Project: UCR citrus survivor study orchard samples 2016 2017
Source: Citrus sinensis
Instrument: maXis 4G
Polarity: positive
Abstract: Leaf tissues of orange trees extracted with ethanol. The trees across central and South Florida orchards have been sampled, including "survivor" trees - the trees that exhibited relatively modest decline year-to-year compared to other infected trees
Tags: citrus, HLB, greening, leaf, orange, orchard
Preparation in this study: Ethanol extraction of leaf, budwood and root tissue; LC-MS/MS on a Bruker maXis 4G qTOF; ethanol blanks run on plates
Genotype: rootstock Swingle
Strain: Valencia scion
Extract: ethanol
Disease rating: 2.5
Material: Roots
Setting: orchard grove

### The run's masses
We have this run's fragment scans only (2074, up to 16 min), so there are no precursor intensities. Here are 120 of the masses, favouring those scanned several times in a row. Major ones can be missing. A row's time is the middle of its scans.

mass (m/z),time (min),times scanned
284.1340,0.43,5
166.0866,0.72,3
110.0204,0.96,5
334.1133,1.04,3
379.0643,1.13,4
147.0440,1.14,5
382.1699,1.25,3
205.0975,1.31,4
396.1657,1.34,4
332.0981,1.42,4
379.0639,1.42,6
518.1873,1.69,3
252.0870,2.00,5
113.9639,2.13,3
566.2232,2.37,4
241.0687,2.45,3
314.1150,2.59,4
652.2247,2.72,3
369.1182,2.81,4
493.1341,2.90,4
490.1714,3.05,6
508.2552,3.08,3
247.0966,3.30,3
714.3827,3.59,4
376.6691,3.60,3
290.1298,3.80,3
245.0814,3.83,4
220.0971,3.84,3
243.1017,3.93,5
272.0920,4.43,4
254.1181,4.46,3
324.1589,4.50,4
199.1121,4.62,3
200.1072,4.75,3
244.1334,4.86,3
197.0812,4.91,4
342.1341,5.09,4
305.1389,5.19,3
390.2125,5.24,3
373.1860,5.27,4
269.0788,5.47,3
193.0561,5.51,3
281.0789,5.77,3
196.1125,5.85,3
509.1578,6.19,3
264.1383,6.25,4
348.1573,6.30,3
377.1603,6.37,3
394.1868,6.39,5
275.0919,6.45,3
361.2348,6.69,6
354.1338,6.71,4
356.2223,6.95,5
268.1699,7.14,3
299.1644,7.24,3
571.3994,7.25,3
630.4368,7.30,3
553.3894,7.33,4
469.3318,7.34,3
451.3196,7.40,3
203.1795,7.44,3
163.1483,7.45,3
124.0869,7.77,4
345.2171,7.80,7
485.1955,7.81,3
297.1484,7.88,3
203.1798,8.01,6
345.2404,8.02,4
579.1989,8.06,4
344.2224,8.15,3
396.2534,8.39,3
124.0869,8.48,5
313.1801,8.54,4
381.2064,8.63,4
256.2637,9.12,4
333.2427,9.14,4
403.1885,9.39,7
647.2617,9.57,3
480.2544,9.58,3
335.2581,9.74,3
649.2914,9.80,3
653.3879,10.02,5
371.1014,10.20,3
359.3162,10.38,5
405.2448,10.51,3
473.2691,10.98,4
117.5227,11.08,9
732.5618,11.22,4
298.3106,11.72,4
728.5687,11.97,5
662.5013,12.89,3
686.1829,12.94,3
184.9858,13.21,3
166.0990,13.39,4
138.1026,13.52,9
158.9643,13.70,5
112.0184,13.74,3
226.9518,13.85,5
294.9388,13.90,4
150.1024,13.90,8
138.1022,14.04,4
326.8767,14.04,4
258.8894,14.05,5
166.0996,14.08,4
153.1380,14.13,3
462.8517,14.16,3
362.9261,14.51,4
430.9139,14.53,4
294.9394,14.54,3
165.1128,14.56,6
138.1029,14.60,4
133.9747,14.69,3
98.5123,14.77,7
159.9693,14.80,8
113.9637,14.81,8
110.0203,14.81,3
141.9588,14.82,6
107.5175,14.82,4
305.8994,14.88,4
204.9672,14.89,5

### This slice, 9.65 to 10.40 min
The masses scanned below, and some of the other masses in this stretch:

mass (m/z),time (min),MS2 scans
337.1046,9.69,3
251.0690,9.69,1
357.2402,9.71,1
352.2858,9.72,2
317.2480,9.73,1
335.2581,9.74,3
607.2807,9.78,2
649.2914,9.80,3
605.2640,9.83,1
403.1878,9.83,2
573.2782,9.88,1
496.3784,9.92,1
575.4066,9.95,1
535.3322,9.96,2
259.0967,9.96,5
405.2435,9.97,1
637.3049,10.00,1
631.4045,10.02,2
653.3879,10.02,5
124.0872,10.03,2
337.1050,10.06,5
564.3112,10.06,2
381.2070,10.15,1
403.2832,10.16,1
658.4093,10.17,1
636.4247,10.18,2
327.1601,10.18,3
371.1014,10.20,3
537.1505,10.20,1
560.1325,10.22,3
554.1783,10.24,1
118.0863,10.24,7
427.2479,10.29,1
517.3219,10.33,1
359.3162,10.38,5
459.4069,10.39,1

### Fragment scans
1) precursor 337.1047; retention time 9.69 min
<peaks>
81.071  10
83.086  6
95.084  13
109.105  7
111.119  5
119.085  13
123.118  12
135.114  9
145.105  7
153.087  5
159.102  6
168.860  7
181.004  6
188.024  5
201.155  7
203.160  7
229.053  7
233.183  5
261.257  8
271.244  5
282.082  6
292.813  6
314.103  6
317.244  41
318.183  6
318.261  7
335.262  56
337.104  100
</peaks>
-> Best ion formula, uncertain: C18H18NaO5+. The call may need more than this one scan.

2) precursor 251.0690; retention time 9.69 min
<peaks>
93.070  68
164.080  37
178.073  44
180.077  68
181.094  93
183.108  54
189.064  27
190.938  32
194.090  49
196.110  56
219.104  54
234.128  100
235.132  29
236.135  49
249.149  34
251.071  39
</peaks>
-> Ion formula C14H12NaO3+; adduct and structure open. Another ion of the same compound would help confirm this.

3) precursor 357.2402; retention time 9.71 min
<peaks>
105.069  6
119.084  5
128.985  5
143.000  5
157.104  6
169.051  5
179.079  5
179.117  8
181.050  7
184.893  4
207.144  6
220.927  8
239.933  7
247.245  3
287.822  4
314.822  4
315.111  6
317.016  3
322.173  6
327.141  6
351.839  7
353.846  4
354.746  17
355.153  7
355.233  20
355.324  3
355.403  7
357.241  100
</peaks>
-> Ion formula C21H34NaO3+; adduct and structure open. Another ion of the same compound would help confirm this.

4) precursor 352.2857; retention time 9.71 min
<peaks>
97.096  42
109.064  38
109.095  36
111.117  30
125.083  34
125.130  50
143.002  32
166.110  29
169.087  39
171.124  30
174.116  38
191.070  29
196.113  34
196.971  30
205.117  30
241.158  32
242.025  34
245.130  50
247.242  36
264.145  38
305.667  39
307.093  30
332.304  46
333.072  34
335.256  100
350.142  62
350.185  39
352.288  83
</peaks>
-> Best ion formula, uncertain: C21H38NO3+. Much of the strong signal is not assigned to this ion.

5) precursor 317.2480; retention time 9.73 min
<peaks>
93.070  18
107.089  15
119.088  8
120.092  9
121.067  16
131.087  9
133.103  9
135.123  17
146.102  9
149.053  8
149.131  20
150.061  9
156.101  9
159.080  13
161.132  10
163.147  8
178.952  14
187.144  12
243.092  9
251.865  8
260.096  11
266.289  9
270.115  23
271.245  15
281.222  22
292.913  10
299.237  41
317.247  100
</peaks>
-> Ion formula C21H33O2+; adduct and structure open.

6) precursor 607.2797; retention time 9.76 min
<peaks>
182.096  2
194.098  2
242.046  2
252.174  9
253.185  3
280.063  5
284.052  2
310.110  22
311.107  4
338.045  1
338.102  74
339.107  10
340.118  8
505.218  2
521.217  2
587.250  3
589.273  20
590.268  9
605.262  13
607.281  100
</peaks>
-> Best ion formula, uncertain: C37H39N2O6+.
Assigned peaks: 607.281 precursor; 589.273 C37H37N2O5+; 340.118 C19H18NO5+; 338.102 C19H16NO5+; 311.107 C22H15O2+; 310.110 C18H16NO4+; 280.063 C16H10NO4+; 252.174 C18H22N+

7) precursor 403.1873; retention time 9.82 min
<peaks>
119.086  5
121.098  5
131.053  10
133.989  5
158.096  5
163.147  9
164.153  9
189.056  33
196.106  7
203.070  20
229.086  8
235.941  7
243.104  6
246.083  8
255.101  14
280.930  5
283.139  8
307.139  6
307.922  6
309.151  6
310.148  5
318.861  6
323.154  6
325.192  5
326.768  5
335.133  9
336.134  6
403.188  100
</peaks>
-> Best ion formula, uncertain: C24H28NaO4+. Another ion of the same compound would help confirm this.

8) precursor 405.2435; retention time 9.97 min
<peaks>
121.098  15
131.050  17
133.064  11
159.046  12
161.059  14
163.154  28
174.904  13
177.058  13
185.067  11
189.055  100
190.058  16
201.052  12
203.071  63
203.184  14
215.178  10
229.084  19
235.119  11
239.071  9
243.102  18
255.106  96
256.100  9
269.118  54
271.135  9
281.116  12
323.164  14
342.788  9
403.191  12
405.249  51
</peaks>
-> Fragments with one fitting formula: 163.154 C6H19N4O+.

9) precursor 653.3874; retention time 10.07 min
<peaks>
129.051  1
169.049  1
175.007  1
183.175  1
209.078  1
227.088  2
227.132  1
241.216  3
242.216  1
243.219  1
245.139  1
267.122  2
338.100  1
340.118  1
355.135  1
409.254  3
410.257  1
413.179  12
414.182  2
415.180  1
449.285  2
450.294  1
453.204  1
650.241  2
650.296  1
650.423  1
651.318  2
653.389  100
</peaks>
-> Likely formula C33H58O11 ([M+Na]+, ion C33H58NaO11+).
Assigned peaks: 653.389 precursor; 449.285 C24H42NaO6+; 409.254 C21H38NaO6+; 241.216 C15H29O2+; 209.078 C9H14NaO4+; 183.175 C12H23O+; 169.049 C8H9O4+; 129.051 C4H10NaO3+

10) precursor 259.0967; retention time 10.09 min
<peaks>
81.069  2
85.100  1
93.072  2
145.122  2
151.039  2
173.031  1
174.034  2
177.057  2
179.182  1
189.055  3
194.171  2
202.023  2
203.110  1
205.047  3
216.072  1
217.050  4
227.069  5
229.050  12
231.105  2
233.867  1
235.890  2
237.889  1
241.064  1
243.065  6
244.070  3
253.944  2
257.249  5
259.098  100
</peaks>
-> Ion formula C15H15O4+; adduct and structure open.

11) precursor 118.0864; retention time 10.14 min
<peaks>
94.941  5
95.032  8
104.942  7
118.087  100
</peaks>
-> Ion formula C5H12NO2+; adduct and structure open.

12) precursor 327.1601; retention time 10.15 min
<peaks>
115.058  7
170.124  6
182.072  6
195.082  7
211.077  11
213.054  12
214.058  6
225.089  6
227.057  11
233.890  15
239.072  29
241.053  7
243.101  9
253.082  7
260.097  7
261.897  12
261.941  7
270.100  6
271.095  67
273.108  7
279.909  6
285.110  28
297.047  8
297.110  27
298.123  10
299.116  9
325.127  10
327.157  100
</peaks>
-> Best ion formula, uncertain: C20H23O4+.
Assigned peaks: 327.157 precursor; 297.110 C18H17O4+; 271.095 C16H15O4+; 243.101 C15H15O3+; 239.072 C15H11O3+; 213.054 C13H9O3+; 211.077 C14H11O2+; 195.082 C14H11O+

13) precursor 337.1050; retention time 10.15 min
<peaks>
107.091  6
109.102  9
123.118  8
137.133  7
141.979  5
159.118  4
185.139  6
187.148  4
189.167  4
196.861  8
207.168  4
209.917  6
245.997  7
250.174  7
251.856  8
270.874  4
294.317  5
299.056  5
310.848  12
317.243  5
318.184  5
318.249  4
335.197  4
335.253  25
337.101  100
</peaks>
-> Fragments with one fitting formula: 159.118 C12H15+, 137.133 C10H17+, 123.118 C9H15+, 109.102 C8H13+.

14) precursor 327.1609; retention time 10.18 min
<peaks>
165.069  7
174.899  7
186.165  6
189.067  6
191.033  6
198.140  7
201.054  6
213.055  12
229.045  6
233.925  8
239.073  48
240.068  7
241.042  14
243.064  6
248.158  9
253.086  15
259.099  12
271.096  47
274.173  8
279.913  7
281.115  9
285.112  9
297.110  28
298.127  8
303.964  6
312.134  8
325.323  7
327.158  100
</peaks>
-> Best ion formula, uncertain: C20H23O4+. A better scan would help confirm this.

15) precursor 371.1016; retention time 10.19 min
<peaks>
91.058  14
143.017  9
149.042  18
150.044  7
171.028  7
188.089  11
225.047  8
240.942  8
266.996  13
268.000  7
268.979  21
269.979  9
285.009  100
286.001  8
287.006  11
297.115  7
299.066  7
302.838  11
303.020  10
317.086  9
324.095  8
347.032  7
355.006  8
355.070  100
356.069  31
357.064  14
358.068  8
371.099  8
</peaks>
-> Reads as siloxane background ion.

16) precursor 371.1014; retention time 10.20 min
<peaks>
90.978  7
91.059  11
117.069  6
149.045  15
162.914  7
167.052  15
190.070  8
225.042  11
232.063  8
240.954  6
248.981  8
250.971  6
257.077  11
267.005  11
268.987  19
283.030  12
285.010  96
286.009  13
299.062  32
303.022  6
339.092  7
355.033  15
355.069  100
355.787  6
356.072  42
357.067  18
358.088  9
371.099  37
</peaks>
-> Reads as siloxane background ion.

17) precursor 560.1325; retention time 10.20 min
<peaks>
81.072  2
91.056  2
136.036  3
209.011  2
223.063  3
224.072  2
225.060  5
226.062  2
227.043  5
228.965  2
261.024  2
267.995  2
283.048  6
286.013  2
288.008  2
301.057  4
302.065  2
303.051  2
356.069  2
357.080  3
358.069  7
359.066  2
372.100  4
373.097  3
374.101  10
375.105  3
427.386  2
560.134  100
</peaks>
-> Tentative formulas, best first: C33H22NO8+ 0.11.

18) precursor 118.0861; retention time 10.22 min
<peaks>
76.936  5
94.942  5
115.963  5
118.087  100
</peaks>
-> Best ion formula, uncertain: C5H12NO2+.

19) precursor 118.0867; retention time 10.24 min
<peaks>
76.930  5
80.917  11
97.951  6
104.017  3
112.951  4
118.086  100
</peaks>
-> Best ion formula, uncertain: C5H12NO2+.

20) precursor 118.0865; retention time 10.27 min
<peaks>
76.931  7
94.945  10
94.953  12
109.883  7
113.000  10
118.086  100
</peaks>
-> Ion formula C5H12NO2+; adduct and structure open.

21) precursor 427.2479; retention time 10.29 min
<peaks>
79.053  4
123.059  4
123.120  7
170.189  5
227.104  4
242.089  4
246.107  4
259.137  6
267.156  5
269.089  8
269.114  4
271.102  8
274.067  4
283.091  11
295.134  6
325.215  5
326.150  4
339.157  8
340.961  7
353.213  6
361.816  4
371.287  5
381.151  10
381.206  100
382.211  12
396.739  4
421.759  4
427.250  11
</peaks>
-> Best ion formula, uncertain: C26H35O5+.
Assigned peaks: 427.250 precursor; 381.206 C24H29O4+; 353.213 C23H29O3+; 339.157 C21H23O4+; 325.215 C22H29O2+; 295.134 C19H19O3+

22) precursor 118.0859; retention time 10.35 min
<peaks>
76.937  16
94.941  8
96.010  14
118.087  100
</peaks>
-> Best ion formula, uncertain: C5H12NO2+.

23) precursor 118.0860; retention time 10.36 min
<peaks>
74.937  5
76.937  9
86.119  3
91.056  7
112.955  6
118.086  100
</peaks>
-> Ion formula C5H12NO2+; adduct and structure open.

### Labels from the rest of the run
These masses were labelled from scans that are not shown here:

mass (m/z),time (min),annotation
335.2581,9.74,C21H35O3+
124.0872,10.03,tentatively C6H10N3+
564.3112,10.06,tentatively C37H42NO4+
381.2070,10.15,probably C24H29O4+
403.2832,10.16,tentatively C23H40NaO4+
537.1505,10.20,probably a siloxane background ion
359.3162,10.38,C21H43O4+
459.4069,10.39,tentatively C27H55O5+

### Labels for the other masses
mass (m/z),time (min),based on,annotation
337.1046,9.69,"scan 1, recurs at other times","tentatively C18H18NaO5+ (perhaps background, or a peak's tail)"
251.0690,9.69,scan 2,probably C14H12NaO3+
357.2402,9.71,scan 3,probably C21H34NaO3+
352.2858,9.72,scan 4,tentatively C21H38NO3+ (the spectrum may be mixed)
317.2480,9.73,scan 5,probably C21H33O2+
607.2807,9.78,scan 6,tentatively C37H39N2O6+
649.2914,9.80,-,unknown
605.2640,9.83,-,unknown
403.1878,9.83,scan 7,tentatively C24H28NaO4+
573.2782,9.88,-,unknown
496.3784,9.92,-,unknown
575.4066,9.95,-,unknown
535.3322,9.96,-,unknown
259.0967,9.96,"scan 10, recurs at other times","probably C15H15O4+ (perhaps background, or a peak's tail)"
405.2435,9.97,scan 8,unknown
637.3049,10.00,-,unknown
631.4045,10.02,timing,probably [M+H]+ of the molecule that gives 653.3879 (C33H58O11)
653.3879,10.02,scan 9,probably C33H58O11 [M+Na]+
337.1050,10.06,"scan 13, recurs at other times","unknown (perhaps background, or a peak's tail)"
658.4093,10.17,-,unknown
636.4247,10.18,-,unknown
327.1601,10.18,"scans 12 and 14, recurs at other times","tentatively C20H23O4+ (perhaps background, or a peak's tail)"
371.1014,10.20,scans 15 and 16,probably a siloxane background ion
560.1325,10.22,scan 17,unknown
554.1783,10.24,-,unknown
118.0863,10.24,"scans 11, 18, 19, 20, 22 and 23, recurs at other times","probably C5H12NO2+ (perhaps background, or a peak's tail)"
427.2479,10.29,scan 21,tentatively C26H35O5+
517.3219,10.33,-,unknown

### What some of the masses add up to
- At 10.02 min, 2 masses probably come from one molecule, C33H58O11: 653.3879 [M+Na]+ and 631.4045 [M+H]+.